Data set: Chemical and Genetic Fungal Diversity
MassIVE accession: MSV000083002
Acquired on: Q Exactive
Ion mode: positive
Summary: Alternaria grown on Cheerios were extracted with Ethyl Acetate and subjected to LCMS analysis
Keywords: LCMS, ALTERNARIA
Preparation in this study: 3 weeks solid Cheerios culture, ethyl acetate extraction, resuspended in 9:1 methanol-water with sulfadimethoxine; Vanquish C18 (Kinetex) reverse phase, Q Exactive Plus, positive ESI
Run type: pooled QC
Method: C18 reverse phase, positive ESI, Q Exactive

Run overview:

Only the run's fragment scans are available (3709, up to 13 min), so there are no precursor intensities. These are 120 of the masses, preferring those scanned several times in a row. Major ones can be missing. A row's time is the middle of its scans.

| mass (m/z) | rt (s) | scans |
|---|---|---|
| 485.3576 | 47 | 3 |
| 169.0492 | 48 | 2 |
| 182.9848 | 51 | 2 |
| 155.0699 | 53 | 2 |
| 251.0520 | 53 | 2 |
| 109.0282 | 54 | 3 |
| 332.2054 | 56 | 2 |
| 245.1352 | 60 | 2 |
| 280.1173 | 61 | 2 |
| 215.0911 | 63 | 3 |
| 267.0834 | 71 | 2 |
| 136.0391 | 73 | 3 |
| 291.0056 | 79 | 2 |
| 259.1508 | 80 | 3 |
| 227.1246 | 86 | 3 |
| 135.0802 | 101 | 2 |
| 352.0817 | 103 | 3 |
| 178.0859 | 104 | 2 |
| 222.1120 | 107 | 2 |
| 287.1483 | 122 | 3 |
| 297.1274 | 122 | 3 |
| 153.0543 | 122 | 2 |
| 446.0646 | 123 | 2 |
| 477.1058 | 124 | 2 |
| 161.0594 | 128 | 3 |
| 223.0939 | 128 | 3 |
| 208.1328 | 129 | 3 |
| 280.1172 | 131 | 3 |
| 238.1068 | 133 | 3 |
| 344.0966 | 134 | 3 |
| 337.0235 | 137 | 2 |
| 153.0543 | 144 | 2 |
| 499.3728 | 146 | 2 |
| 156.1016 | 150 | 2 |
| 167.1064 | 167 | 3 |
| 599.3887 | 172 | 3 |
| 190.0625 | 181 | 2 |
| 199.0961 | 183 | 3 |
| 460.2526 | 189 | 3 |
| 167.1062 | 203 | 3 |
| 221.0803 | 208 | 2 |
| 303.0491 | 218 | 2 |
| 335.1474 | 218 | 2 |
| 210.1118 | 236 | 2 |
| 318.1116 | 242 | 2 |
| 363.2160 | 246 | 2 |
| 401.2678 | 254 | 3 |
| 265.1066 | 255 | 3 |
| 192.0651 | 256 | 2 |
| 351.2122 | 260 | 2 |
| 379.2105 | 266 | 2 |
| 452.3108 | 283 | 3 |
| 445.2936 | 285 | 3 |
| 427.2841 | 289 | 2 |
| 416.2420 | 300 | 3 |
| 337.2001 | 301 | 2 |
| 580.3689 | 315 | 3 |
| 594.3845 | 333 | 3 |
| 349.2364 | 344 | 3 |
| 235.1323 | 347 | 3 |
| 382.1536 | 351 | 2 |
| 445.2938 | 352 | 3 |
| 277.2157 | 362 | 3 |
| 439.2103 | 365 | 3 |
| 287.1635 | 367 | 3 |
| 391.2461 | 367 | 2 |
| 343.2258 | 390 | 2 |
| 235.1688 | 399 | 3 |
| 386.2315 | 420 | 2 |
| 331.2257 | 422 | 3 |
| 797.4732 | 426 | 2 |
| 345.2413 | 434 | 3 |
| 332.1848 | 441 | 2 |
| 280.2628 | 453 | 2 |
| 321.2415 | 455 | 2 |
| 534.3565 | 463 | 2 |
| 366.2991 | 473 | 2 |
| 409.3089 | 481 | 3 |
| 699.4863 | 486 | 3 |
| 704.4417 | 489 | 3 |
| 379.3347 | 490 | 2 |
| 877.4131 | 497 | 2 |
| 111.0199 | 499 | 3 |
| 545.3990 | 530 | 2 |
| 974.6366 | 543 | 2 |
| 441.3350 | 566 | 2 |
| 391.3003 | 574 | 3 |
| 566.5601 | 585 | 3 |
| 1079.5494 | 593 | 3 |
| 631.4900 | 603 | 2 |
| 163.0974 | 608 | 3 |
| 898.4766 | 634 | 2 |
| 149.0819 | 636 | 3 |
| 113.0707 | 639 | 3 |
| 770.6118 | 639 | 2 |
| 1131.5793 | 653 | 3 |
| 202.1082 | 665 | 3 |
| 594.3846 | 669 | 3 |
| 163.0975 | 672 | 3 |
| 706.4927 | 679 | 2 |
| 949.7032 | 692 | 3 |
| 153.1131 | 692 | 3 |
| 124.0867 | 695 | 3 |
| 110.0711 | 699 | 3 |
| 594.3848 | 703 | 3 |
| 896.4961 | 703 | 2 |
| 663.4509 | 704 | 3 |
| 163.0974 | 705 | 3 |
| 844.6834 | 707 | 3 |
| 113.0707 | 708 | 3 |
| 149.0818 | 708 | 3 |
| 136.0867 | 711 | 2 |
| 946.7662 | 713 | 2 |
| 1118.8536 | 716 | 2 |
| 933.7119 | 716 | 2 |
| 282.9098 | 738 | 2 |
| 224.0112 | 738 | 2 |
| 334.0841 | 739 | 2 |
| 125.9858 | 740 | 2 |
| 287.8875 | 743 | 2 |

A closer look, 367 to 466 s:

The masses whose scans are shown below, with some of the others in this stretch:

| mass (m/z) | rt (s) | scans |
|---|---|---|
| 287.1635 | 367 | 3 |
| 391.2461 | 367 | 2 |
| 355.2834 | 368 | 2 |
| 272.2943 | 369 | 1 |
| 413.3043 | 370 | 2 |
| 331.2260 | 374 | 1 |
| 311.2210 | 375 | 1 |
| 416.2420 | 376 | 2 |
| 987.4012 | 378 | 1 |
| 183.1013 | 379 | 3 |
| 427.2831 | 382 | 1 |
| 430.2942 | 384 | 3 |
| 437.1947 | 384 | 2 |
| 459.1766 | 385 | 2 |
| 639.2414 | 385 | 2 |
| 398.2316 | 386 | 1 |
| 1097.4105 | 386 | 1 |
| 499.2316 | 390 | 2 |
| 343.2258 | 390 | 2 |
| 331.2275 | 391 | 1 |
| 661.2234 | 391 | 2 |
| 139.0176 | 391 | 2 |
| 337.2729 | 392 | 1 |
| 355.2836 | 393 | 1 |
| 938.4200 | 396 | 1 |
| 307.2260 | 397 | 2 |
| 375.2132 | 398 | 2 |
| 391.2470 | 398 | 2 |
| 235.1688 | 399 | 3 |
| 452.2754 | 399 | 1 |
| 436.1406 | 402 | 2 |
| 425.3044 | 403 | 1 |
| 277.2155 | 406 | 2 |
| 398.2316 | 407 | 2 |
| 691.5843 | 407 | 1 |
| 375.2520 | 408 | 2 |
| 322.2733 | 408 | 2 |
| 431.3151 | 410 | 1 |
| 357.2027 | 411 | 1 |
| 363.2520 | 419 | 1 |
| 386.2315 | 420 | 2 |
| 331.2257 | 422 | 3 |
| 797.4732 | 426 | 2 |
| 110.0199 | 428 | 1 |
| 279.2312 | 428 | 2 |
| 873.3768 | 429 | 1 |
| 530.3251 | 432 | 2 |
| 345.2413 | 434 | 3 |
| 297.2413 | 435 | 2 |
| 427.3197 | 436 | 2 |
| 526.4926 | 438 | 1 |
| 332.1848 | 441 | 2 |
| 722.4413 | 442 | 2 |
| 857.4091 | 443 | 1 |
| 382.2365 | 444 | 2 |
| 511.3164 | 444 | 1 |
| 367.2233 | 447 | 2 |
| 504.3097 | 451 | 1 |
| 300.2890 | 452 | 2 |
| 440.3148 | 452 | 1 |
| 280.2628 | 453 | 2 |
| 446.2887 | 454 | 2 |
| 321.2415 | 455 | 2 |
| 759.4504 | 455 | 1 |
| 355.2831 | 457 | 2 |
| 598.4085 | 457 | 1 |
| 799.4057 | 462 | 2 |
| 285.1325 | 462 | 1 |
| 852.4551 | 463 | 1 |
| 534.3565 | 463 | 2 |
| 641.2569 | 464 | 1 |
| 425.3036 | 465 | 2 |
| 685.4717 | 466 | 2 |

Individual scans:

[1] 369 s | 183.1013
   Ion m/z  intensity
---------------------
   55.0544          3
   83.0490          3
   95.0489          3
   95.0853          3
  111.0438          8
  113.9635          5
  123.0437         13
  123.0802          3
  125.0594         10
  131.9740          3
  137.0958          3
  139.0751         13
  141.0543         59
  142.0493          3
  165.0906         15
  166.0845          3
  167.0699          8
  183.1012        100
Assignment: Composition C10H15O3+; not identified further.
Peak formulas, by exact mass: m/z 55.0544 C4H7+; m/z 83.0490 C5H7O+; m/z 95.0489 C6H7O+ loss of C4H8O2; m/z 95.0853 C7H11+ loss of C3H4O3; m/z 111.0438 C6H7O2+ loss of C4H8O; m/z 123.0437 C7H7O2+ loss of C3H8O; m/z 123.0802 C8H11O+ loss of C2H4O2; m/z 125.0594 C7H9O2+ loss of C3H6O; m/z 137.0958 C9H13O+ loss of CH2O2; m/z 139.0751 C8H11O2+ loss of C2H4O; m/z 141.0543 C7H9O3+ loss of C3H6; m/z 165.0906 C10H13O2+ loss of H2O; m/z 167.0699 C9H11O3+ loss of CH4; m/z 183.1012 C10H15O3+ precursor

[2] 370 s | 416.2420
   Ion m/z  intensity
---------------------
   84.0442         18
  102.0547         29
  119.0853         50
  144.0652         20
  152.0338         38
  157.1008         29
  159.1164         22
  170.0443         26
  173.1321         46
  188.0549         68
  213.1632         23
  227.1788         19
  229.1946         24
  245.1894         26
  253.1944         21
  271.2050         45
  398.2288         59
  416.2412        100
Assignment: Likely formula C24H33NO5 ([M+H]+, ion C24H34NO5+).
Peak formulas, by exact mass: m/z 84.0442 C4H6NO+; m/z 102.0547 C4H8NO2+; m/z 119.0853 C9H11+; m/z 144.0652 C6H10NO3+; m/z 152.0338 C7H6NO3+; m/z 157.1008 C12H13+; m/z 159.1164 C12H15+; m/z 170.0443 C7H8NO4+; m/z 173.1321 C13H17+; m/z 188.0549 C7H10NO5+; m/z 213.1632 C16H21+; m/z 227.1788 C17H23+; m/z 229.1946 C17H25+; m/z 245.1894 C17H25O+; m/z 253.1944 C19H25+; m/z 271.2050 C19H27O+; m/z 416.2412 C24H34NO5+ precursor

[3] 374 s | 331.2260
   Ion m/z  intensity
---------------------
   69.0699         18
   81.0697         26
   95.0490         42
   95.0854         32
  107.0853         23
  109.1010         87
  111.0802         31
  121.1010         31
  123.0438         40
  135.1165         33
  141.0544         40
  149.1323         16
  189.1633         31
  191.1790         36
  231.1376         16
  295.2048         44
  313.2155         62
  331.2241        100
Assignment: Composition C21H31O3+; not identified further. Likely class: Prenol lipids.
Peak formulas, by exact mass: m/z 69.0699 C5H9+; m/z 81.0697 C6H9+; m/z 95.0490 C6H7O+; m/z 95.0854 C7H11+; m/z 107.0853 C8H11+; m/z 109.1010 C8H13+; m/z 111.0802 C7H11O+; m/z 121.1010 C9H13+; m/z 123.0438 C7H7O2+; m/z 135.1165 C10H15+; m/z 141.0544 C7H9O3+; m/z 149.1323 C11H17+; m/z 189.1633 C14H21+; m/z 191.1790 C14H23+; m/z 231.1376 C15H19O2+; m/z 295.2048 C21H27O+ loss of 2 H2O; m/z 313.2155 C21H29O2+ loss of H2O; m/z 331.2241 C21H31O3+ precursor

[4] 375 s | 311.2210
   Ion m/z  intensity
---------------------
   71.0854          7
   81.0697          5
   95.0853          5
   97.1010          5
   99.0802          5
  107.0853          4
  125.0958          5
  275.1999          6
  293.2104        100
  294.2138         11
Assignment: Composition C18H31O4+; not identified further.
Peak formulas, by exact mass: m/z 71.0854 C5H11+; m/z 81.0697 C6H9+; m/z 95.0853 C7H11+; m/z 97.1010 C7H13+; m/z 99.0802 C6H11O+; m/z 107.0853 C8H11+; m/z 125.0958 C8H13O+; m/z 275.1999 C18H27O2+ loss of 2 H2O; m/z 293.2104 C18H29O3+ loss of H2O

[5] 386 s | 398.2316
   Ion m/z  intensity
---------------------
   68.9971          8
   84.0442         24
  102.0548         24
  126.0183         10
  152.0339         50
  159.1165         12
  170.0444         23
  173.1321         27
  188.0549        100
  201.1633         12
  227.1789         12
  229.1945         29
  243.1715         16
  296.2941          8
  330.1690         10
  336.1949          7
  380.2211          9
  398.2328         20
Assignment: Likely formula C24H31NO4 ([M+H]+, ion C24H32NO4+). Likely class: Pyrrolines.
Peak formulas, by exact mass: m/z 68.9971 C3HO2+; m/z 84.0442 C4H6NO+; m/z 102.0548 C4H8NO2+; m/z 126.0183 C5H4NO3+; m/z 152.0339 C7H6NO3+; m/z 159.1165 C12H15+; m/z 170.0444 C7H8NO4+; m/z 173.1321 C13H17+; m/z 201.1633 C15H21+; m/z 227.1789 C17H23+; m/z 229.1945 C17H25+; m/z 330.1690 C19H24NO4+ loss of C5H8; m/z 336.1949 C22H26NO2+ loss of C2H6O2; m/z 380.2211 C24H30NO3+ loss of H2O; m/z 398.2328 C24H32NO4+ precursor
Possible structures for C24H31NO4 [M+H]+ (probability): Altercrasin E, CC=CC1C=C2C=CC3CC(C)CCC3C2(C)C(=O)C12C(=O)NC(C(C)O)C2=O, p=0.15; CC=CC=CC1C=CC2CC(C)C=CC2C1(C)C(O)=C1C(=O)NC(C(C)O)C1=O (in silico), p=0.10; something else, p=0.75

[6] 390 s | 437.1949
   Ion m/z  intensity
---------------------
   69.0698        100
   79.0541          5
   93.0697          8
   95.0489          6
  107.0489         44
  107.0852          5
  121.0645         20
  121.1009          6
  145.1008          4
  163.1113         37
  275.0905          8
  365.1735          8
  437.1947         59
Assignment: Best ion formula, uncertain: C26H29O6+.
Peak formulas, by exact mass: m/z 69.0698 C5H9+; m/z 79.0541 C6H7+; m/z 93.0697 C7H9+; m/z 95.0489 C6H7O+; m/z 107.0489 C7H7O+; m/z 107.0852 C8H11+; m/z 121.0645 C8H9O+; m/z 121.1009 C9H13+; m/z 145.1008 C11H13+; m/z 163.1113 C11H15O+; m/z 275.0905 C15H15O5+; m/z 365.1735 C23H25O4+ loss of C3H4O2; m/z 437.1947 C26H29O6+ precursor

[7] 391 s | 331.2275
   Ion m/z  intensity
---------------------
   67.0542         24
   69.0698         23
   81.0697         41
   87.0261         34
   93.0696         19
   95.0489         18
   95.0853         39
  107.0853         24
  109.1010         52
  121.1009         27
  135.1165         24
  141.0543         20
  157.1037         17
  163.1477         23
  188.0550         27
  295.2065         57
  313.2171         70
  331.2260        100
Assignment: Composition C21H31O3+; not identified further. Likely class: Prenol lipids.
Peak formulas, by exact mass: m/z 67.0542 C5H7+; m/z 69.0698 C5H9+; m/z 81.0697 C6H9+; m/z 93.0696 C7H9+; m/z 95.0489 C6H7O+; m/z 95.0853 C7H11+; m/z 107.0853 C8H11+; m/z 109.1010 C8H13+; m/z 121.1009 C9H13+; m/z 135.1165 C10H15+; m/z 141.0543 C7H9O3+; m/z 163.1477 C12H19+; m/z 331.2260 C21H31O3+ precursor

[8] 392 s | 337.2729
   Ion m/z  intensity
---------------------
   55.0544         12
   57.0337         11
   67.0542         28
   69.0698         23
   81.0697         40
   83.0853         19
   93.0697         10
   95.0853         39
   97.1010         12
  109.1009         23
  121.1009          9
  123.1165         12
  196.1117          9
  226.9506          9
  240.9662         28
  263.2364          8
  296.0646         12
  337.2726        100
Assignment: Probably MG 18:2, C21H38O4, as [M+H-H2O]+.
Peak formulas, by exact mass: m/z 55.0544 C4H7+; m/z 57.0337 C3H5O+; m/z 67.0542 C5H7+; m/z 69.0698 C5H9+; m/z 81.0697 C6H9+; m/z 83.0853 C6H11+; m/z 93.0697 C7H9+; m/z 95.0853 C7H11+; m/z 97.1010 C7H13+; m/z 109.1009 C8H13+; m/z 121.1009 C9H13+; m/z 123.1165 C9H15+; m/z 263.2364 C18H31O+ loss of C3H6O2; m/z 337.2726 C21H37O3+ precursor

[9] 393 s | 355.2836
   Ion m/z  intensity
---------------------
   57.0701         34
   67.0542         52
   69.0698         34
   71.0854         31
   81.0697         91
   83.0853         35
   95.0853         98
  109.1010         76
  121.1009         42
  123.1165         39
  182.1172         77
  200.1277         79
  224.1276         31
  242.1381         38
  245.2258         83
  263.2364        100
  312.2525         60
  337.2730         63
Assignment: Likely formula C21H38O4 ([M+H]+, ion C21H39O4+).
Peak formulas, by exact mass: m/z 57.0701 C4H9+; m/z 67.0542 C5H7+; m/z 69.0698 C5H9+; m/z 71.0854 C5H11+; m/z 81.0697 C6H9+; m/z 83.0853 C6H11+; m/z 95.0853 C7H11+; m/z 109.1010 C8H13+; m/z 121.1009 C9H13+; m/z 123.1165 C9H15+; m/z 245.2258 C18H29+; m/z 263.2364 C18H31O+ loss of C3H8O3; m/z 337.2730 C21H37O3+ loss of H2O

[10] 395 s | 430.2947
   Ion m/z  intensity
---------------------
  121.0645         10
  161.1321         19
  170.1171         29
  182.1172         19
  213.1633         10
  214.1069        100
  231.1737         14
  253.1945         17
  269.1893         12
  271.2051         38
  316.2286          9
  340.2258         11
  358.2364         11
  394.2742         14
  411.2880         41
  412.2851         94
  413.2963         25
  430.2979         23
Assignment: [M+H]+ of C26H39NO4; best candidate, uncertain: CCC(C)c1c(O)c(C(=O)C2C3C(C)CC(C)CC3C=CC2C2(C)OC2C)c(O)n1C.
Peak formulas, by exact mass: m/z 121.0645 C8H9O+; m/z 161.1321 C12H17+; m/z 170.1171 C9H16NO2+; m/z 182.1172 C10H16NO2+; m/z 213.1633 C16H21+; m/z 214.1069 C10H16NO4+; m/z 231.1737 C16H23O+; m/z 253.1945 C19H25+; m/z 269.1893 C19H25O+; m/z 271.2051 C19H27O+; m/z 340.2258 C22H30NO2+ loss of C4H10O2; m/z 358.2364 C22H32NO3+ loss of C4H8O; m/z 394.2742 C26H36NO2+ loss of 2 H2O; m/z 412.2851 C26H38NO3+ loss of H2O; m/z 430.2979 C26H40NO4+ precursor
Possible structures for C26H39NO4 [M+H]+ (probability): CCC(C)c1c(O)c(C(=O)C2C3C(C)CC(C)CC3C=CC2C2(C)OC2C)c(O)n1C, p=0.55; C=C(C(C)O)C1C=CC2CC(C)CC(C)C2C1C(O)=C1C(=O)C(C(C)CC)N(C)C1=O, p=0.06; CC1=CC2CC(C)CC(C)C2C(C(=O)C2=C(O)C(C(C)C)N(C)C2=O)C1C1(C)OC1C, p=0.05; CC(C)CC1C(=O)C(=C(O)C2C3C(C)CC(C)CC3C=CC2C2(C)OC2C)C(=O)N1C, p=0.03; something else, p=0.31

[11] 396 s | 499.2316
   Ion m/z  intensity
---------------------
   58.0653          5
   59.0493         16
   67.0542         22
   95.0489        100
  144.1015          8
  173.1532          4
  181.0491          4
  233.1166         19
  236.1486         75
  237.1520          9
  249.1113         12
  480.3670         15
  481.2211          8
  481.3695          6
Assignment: Likely formula C28H34O8 ([M+H]+, ion C28H35O8+).
Peak formulas, by exact mass: m/z 59.0493 C3H7O+; m/z 67.0542 C5H7+; m/z 95.0489 C6H7O+; m/z 173.1532 C10H21O2+; m/z 181.0491 C9H9O4+; m/z 233.1166 C14H17O3+; m/z 249.1113 C14H17O4+; m/z 481.2211 C28H33O7+ loss of H2O
Possible structures for C28H34O8 [M+H]+ (probability): Bisvertinol, CC=CC=CC(=O)C1=C(O)C2(C)C3C(C(=O)C=CC=CC)=C(O)C(C)=C(O)C3(C)OC2(O)C(C)(O)C1, p=0.16; CC=CC=CC(O)=C1CC2(C)C3C(=C(O)C=CC=CC)C(O)=C(C)C(=O)C3(C)OC2(O)C(C)(O)C1=O, p=0.07; CC=CC=CC(O)=C1C(=O)C(C)=C(O)C2(C)OC3(O)C(C)(O)CC4=C(OC(C=CC)CC4=O)C3(C)C12, p=0.05; CC=CC=CC(=O)C1C(=O)C2(C)C(=O)C(C)(O)C1C(C1(C)OC(=O)C(C)C1=O)C2C(=O)CCC=CC, p=0.04; something else, p=0.68

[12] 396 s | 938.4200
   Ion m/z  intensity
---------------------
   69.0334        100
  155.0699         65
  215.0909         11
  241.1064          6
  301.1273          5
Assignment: Likely formula C42H64O22 ([M+NH4]+, ion C42H68NO22+). Likely class: Carboxylic acids and derivatives.
Peak formulas, by exact mass: m/z 69.0334 C4H5O+; m/z 155.0699 C8H11O3+; m/z 215.0909 C10H15O5+; m/z 241.1064 C12H17O5+; m/z 301.1273 C14H21O7+
Possible structures for C42H64O22 [M+NH4]+ (probability): CC(=O)OC(C)CC(=O)OC(C)CC(=O)OC(C)CC(=O)OC(C)CC(=O)OC(C)CC(=O)OC(C)CC(=O)OC(C)CC(=O)OC(C)CC(=O)OC(C)CC(=O)OC(C)CC(=O)O (in silico), p=0.22; something else, p=0.78

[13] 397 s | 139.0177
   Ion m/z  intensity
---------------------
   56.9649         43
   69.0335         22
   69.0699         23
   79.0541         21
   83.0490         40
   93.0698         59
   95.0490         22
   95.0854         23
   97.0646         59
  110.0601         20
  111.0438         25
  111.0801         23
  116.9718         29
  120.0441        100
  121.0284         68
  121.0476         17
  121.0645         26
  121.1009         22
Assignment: Probably not a sample metabolite as such: calcium adduct ion, CaC4H7N2O+. A better scan would help confirm this.

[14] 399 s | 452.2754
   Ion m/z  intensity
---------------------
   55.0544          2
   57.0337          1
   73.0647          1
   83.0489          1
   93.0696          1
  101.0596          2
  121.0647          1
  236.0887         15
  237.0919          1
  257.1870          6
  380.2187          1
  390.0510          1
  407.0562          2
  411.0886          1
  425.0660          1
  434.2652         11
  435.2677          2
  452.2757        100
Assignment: Tentatively Antibiotic PF 1052, CCC(C)C1C(=O)C(=C(O)C2C3C(C)CC(C)CC3C=CC2C2(C)OC2C)C(=O)N1C or a related isomer (C26H39NO4, [M+Na]+).
Peak formulas, by exact mass: m/z 55.0544 C4H7+; m/z 57.0337 C3H5O+; m/z 73.0647 C4H9O+; m/z 83.0489 C5H7O+; m/z 93.0696 C7H9+; m/z 101.0596 C5H9O2+; m/z 121.0647 C8H9O+; m/z 236.0887 C10H15NNaO4+; m/z 257.1870 C16H26NaO+; m/z 380.2187 C22H31NNaO3+ loss of C4H8O; m/z 434.2652 C26H37NNaO3+ loss of H2O; m/z 452.2757 C26H39NNaO4+ precursor

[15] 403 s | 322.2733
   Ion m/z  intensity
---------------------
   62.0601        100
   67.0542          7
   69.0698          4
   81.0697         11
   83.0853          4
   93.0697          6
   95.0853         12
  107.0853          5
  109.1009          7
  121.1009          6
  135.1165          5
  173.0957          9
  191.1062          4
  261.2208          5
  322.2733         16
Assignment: Tentatively the lipid NAE 18:3 (C20H35NO2, [M+H]+).
Peak formulas, by exact mass: m/z 62.0601 C2H8NO+; m/z 67.0542 C5H7+; m/z 69.0698 C5H9+; m/z 81.0697 C6H9+; m/z 83.0853 C6H11+; m/z 93.0697 C7H9+; m/z 95.0853 C7H11+; m/z 107.0853 C8H11+; m/z 109.1009 C8H13+; m/z 121.1009 C9H13+; m/z 135.1165 C10H15+; m/z 173.0957 C12H13O+; m/z 261.2208 C18H29O+ loss of C2H7NO; m/z 322.2733 C20H36NO2+ precursor

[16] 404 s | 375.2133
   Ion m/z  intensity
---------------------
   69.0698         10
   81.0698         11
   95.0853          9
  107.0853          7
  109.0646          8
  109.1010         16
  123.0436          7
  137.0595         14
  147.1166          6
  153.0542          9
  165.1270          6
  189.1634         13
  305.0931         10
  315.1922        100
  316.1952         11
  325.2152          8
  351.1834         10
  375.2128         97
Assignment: Likely formula C20H32O5 ([M+Na]+, ion C20H32NaO5+).
Peak formulas, by exact mass: m/z 69.0698 C5H9+; m/z 81.0698 C6H9+; m/z 95.0853 C7H11+; m/z 107.0853 C8H11+; m/z 109.0646 C7H9O+; m/z 109.1010 C8H13+; m/z 123.0436 C7H7O2+; m/z 137.0595 C8H9O2+; m/z 147.1166 C11H15+; m/z 153.0542 C8H9O3+; m/z 165.1270 C11H17O+; m/z 189.1634 C14H21+; m/z 315.1922 C18H28NaO3+ loss of C2H4O2; m/z 375.2128 C20H32NaO5+ precursor
Possible structures for C20H32O5 [M+Na]+ (probability): CC(=O)OC1C(O)C2C(C)(C)CCCC2(C)C2C(=O)CC(C)OC12C, p=0.09; 4-O-acetyl hygrophorone C12, CCCCCCCCCCCCC(=O)C1(O)C(=O)C=CC1OC(C)=O, p=0.05; something else, p=0.86

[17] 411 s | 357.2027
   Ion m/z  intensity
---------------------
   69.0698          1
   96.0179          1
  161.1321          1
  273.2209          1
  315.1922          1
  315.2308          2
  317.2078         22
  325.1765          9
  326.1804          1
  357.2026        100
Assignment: Likely formula C20H30O4 ([M+Na]+, ion C20H30NaO4+).
Peak formulas, by exact mass: m/z 69.0698 C5H9+; m/z 161.1321 C12H17+; m/z 273.2209 C19H29O+ loss of CHNaO3; m/z 315.1922 C18H28NaO3+ loss of C2H2O; m/z 325.1765 C19H26NaO3+ loss of CH4O; m/z 357.2026 C20H30NaO4+ precursor
Possible structures for C20H30O4 [M+Na]+ (probability): COC1CC(=O)C2(CC(=O)OC2C=C(C)CCC=C(C)C)CC1C, p=0.08; COC(=O)C1C(=O)CC(=O)CC1(C)CCC=C(C)CCC=C(C)C, p=0.04; something else, p=0.88

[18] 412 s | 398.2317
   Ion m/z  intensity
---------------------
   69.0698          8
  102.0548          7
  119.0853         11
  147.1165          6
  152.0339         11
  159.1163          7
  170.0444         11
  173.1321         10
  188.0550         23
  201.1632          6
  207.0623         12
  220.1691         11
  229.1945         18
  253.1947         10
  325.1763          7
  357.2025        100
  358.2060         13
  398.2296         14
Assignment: Best ion formula, uncertain: C24H32NO4+.

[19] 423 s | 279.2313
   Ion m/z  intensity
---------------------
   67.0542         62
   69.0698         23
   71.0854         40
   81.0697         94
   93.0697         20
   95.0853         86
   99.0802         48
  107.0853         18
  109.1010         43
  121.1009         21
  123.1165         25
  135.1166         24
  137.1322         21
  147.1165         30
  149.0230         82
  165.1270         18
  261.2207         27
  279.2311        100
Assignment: Tentatively the lipid FA 18:2;O (C18H32O3, [M+H-H2O]+).
Peak formulas, by exact mass: m/z 67.0542 C5H7+; m/z 69.0698 C5H9+; m/z 71.0854 C5H11+; m/z 81.0697 C6H9+; m/z 93.0697 C7H9+; m/z 95.0853 C7H11+; m/z 99.0802 C6H11O+; m/z 107.0853 C8H11+; m/z 109.1010 C8H13+; m/z 121.1009 C9H13+; m/z 123.1165 C9H15+; m/z 135.1166 C10H15+; m/z 137.1322 C10H17+; m/z 147.1165 C11H15+; m/z 165.1270 C11H17O+; m/z 261.2207 C18H29O+ loss of H2O; m/z 279.2311 C18H31O2+ precursor

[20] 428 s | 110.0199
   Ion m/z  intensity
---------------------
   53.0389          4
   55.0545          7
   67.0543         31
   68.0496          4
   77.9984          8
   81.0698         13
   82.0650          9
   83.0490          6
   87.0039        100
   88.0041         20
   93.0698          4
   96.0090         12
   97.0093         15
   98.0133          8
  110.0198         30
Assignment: Reads as inorganic or metal-containing ion. A better scan would help confirm this.

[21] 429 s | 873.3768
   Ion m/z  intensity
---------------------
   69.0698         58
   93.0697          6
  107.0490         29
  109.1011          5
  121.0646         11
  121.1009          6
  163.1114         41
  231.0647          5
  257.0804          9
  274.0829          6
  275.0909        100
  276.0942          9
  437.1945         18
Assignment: Low-mass fragments fit 163.1114 C11H15O+, 121.1009 C9H13+, 121.0646 C8H9O+, 107.0490 C7H7O+, 93.0697 C7H9+, 69.0698 C5H9+.

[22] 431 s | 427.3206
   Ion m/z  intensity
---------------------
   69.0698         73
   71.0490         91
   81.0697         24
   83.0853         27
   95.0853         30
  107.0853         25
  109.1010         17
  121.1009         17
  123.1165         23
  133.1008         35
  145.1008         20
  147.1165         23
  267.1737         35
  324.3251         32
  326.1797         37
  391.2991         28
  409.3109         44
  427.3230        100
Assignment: Mass differences fit H2O to 409.3109, 2 H2O to 391.2991. Low-mass fragments fit 147.1165 C11H15+, 145.1008 C11H13+, 133.1008 C10H13+, 123.1165 C9H15+, 121.1009 C9H13+, 109.1010 C8H13+, 107.0853 C8H11+, 95.0853 C7H11+, 83.0853 C6H11+, 81.0697 C6H9+, 71.0490 C4H7O+, 69.0698 C5H9+.

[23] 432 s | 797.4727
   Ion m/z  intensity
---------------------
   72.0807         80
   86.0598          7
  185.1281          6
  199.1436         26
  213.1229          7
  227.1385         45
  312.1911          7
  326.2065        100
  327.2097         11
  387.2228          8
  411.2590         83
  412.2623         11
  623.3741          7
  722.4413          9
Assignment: Low-mass fragments fit 86.0598 C4H8NO+, 72.0807 C4H10N+.

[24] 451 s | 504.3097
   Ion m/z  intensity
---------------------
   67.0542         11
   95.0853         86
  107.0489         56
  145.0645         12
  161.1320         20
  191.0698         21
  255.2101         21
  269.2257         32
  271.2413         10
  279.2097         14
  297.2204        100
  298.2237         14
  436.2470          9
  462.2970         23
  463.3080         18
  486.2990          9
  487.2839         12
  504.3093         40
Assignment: Composition C32H42NO4+; not identified further.
Peak formulas, by exact mass: m/z 67.0542 C5H7+; m/z 95.0853 C7H11+; m/z 107.0489 C7H7O+; m/z 145.0645 C10H9O+; m/z 161.1320 C12H17+; m/z 191.0698 C11H11O3+; m/z 255.2101 C19H27+; m/z 269.2257 C20H29+; m/z 271.2413 C20H31+; m/z 279.2097 C21H27+; m/z 297.2204 C21H29O+; m/z 436.2470 C27H34NO4+ loss of C5H8; m/z 463.3080 C30H41NO3+•; m/z 486.2990 C32H40NO3+ loss of H2O; m/z 487.2839 C32H39O4+ loss of NH3; m/z 504.3093 C32H42NO4+ precursor

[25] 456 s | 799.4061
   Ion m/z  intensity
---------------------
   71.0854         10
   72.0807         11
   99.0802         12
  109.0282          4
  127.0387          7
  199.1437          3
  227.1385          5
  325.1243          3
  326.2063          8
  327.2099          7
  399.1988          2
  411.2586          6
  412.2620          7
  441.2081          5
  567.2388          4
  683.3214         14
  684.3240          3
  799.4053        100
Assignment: Likely formula C38H64O16 ([M+Na]+, ion C38H64NaO16+).
Peak formulas, by exact mass: m/z 71.0854 C5H11+; m/z 99.0802 C6H11O+; m/z 109.0282 C6H5O2+; m/z 127.0387 C6H7O3+; m/z 325.1243 C14H22NaO7+; m/z 327.2099 C25H27+; m/z 399.1988 C18H32NaO8+; m/z 411.2586 C19H39O9+; m/z 441.2081 C20H34NaO9+; m/z 567.2388 C26H40NaO12+; m/z 683.3214 C32H52NaO14+; m/z 799.4053 C38H64NaO16+ precursor

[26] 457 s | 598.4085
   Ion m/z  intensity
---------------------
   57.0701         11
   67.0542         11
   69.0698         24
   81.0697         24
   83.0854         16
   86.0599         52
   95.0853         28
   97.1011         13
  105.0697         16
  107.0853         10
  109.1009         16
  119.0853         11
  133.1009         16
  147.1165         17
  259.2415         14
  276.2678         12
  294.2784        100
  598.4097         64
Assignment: Composition C36H56NO6+; not identified further.
Peak formulas, by exact mass: m/z 57.0701 C4H9+; m/z 67.0542 C5H7+; m/z 69.0698 C5H9+; m/z 81.0697 C6H9+; m/z 83.0854 C6H11+; m/z 86.0599 C4H8NO+; m/z 95.0853 C7H11+; m/z 97.1011 C7H13+; m/z 105.0697 C8H9+; m/z 107.0853 C8H11+; m/z 109.1009 C8H13+; m/z 119.0853 C9H11+; m/z 133.1009 C10H13+; m/z 147.1165 C11H15+; m/z 259.2415 C19H31+; m/z 276.2678 C19H34N+; m/z 294.2784 C19H36NO+; m/z 598.4097 C36H56NO6+ precursor

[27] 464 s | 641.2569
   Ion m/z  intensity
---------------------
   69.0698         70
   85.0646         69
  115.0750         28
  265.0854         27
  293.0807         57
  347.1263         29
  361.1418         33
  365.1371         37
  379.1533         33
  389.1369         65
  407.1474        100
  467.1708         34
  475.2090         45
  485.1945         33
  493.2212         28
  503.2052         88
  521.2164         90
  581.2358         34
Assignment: Likely formula C34H40O12 ([M+H]+, ion C34H41O12+).
Peak formulas, by exact mass: m/z 69.0698 C5H9+; m/z 85.0646 C5H9O+; m/z 115.0750 C6H11O2+; m/z 265.0854 C17H13O3+; m/z 293.0807 C18H13O4+; m/z 347.1263 C22H19O4+; m/z 361.1418 C23H21O4+; m/z 365.1371 C22H21O5+; m/z 379.1533 C23H23O5+; m/z 389.1369 C24H21O5+; m/z 407.1474 C24H23O6+; m/z 475.2090 C29H31O6+; m/z 493.2212 C29H33O7+; m/z 503.2052 C30H31O7+; m/z 521.2164 C30H33O8+; m/z 581.2358 C32H37O10+ loss of C2H4O2
Possible structures for C34H40O12 [M+H]+ (probability): Cochliodone J, CC(=O)OC1(C)C(=O)C2=C(CC3(CCCC(C)O3)OC2)C(=C2C(=O)C(C)(OC(C)=O)C(=O)C3=C2CC2(CCCC(C)O2)OC3)C1=O, p=0.35; CC(=O)OC1(C)C(=O)C2=COC(CCCC(C)O)=CC2=C(C2=C3CC4(CCCC(C)O4)OC=C3C(O)C(C)(OC(C)=O)C2=O)C1=O (in silico), p=0.03; something else, p=0.62

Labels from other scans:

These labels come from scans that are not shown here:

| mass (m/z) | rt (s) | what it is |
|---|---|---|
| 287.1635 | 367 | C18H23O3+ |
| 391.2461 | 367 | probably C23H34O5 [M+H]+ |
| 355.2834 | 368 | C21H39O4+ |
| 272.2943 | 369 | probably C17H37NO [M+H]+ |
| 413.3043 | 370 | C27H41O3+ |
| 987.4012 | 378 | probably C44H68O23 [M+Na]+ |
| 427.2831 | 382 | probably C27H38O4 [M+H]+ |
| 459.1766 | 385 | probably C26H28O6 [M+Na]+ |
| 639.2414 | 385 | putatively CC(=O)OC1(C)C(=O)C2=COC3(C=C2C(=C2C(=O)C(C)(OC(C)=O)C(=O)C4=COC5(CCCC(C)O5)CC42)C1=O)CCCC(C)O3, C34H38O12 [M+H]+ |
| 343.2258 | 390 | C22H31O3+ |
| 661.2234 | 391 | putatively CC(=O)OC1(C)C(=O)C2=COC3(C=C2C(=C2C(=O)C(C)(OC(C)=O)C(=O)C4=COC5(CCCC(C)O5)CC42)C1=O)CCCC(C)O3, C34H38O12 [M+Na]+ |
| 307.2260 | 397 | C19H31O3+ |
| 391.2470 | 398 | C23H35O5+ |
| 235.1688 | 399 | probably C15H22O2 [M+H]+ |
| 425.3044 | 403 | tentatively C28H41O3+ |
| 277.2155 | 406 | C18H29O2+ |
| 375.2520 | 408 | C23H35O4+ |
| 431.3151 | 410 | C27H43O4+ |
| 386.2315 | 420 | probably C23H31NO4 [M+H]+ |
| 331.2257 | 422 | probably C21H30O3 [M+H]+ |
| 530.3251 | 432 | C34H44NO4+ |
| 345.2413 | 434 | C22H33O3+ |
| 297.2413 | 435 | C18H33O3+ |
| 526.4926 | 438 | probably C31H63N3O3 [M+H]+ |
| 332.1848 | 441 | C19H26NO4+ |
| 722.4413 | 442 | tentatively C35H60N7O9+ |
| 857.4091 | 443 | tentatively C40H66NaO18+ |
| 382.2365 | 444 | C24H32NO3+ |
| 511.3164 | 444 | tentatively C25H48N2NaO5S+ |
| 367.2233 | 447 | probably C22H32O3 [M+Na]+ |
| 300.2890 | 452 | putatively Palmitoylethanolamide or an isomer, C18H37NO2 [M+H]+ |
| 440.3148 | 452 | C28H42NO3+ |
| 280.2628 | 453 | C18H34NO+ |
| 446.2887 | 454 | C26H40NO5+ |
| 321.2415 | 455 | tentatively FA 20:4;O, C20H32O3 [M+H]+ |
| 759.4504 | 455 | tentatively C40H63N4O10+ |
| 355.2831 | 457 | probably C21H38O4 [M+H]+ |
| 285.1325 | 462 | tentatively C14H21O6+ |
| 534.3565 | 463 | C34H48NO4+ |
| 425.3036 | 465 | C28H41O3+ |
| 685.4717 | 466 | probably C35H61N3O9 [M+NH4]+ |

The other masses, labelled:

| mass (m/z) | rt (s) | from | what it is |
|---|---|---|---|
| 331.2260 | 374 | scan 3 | C21H31O3+ |
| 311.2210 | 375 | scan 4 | C18H31O4+ |
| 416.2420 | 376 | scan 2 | probably C24H33NO5 [M+H]+ |
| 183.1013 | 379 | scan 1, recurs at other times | C10H15O3+ (perhaps background, or a peak's tail) |
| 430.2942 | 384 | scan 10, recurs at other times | tentatively CCC(C)c1c(O)c(C(=O)C2C3C(C)CC(C)CC3C=CC2C2(C)OC2C)c(O)n1C, C26H39NO4 [M+H]+ (perhaps background, or a peak's tail) |
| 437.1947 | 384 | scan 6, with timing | probably [M+H]+ of the molecule that gives 459.1766 (C26H28O6) |
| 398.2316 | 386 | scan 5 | probably C24H31NO4 [M+H]+ |
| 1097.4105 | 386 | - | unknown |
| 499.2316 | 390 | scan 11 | probably C28H34O8 [M+H]+ |
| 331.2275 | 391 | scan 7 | C21H31O3+ |
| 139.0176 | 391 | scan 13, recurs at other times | probably a calcium adduct ion (perhaps background, or a peak's tail) |
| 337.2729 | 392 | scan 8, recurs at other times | likely MG 18:2, C21H38O4 [M+H-H2O]+ (perhaps background, or a peak's tail) |
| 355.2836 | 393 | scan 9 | probably C21H38O4 [M+H]+ |
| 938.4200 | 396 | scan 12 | probably C42H64O22 [M+NH4]+ |
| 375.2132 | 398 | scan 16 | probably C20H32O5 [M+Na]+ |
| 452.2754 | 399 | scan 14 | tentatively Antibiotic PF 1052 or an isomer, C26H39NO4 [M+Na]+ |
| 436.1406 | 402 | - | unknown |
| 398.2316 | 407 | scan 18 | tentatively C24H32NO4+ |
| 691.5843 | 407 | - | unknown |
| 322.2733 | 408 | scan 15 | tentatively NAE 18:3, C20H35NO2 [M+H]+ |
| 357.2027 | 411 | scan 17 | probably C20H30O4 [M+Na]+ |
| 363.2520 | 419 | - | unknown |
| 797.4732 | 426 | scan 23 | unknown |
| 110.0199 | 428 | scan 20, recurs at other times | probably an inorganic or metal-containing ion (perhaps background, or a peak's tail) |
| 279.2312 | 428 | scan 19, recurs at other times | tentatively FA 18:2;O, C18H32O3 [M+H-H2O]+ (perhaps background, or a peak's tail) |
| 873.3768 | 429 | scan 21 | unknown |
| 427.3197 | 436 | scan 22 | unknown |
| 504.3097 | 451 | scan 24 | C32H42NO4+ |
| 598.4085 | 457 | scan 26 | C36H56NO6+ |
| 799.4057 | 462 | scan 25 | probably C38H64O16 [M+Na]+ |
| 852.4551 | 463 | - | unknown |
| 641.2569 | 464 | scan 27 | probably C34H40O12 [M+H]+ |

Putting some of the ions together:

- At 385 s, 2 masses probably come from one molecule, C26H28O6: 459.1766 [M+Na]+ and 437.1947 [M+H]+.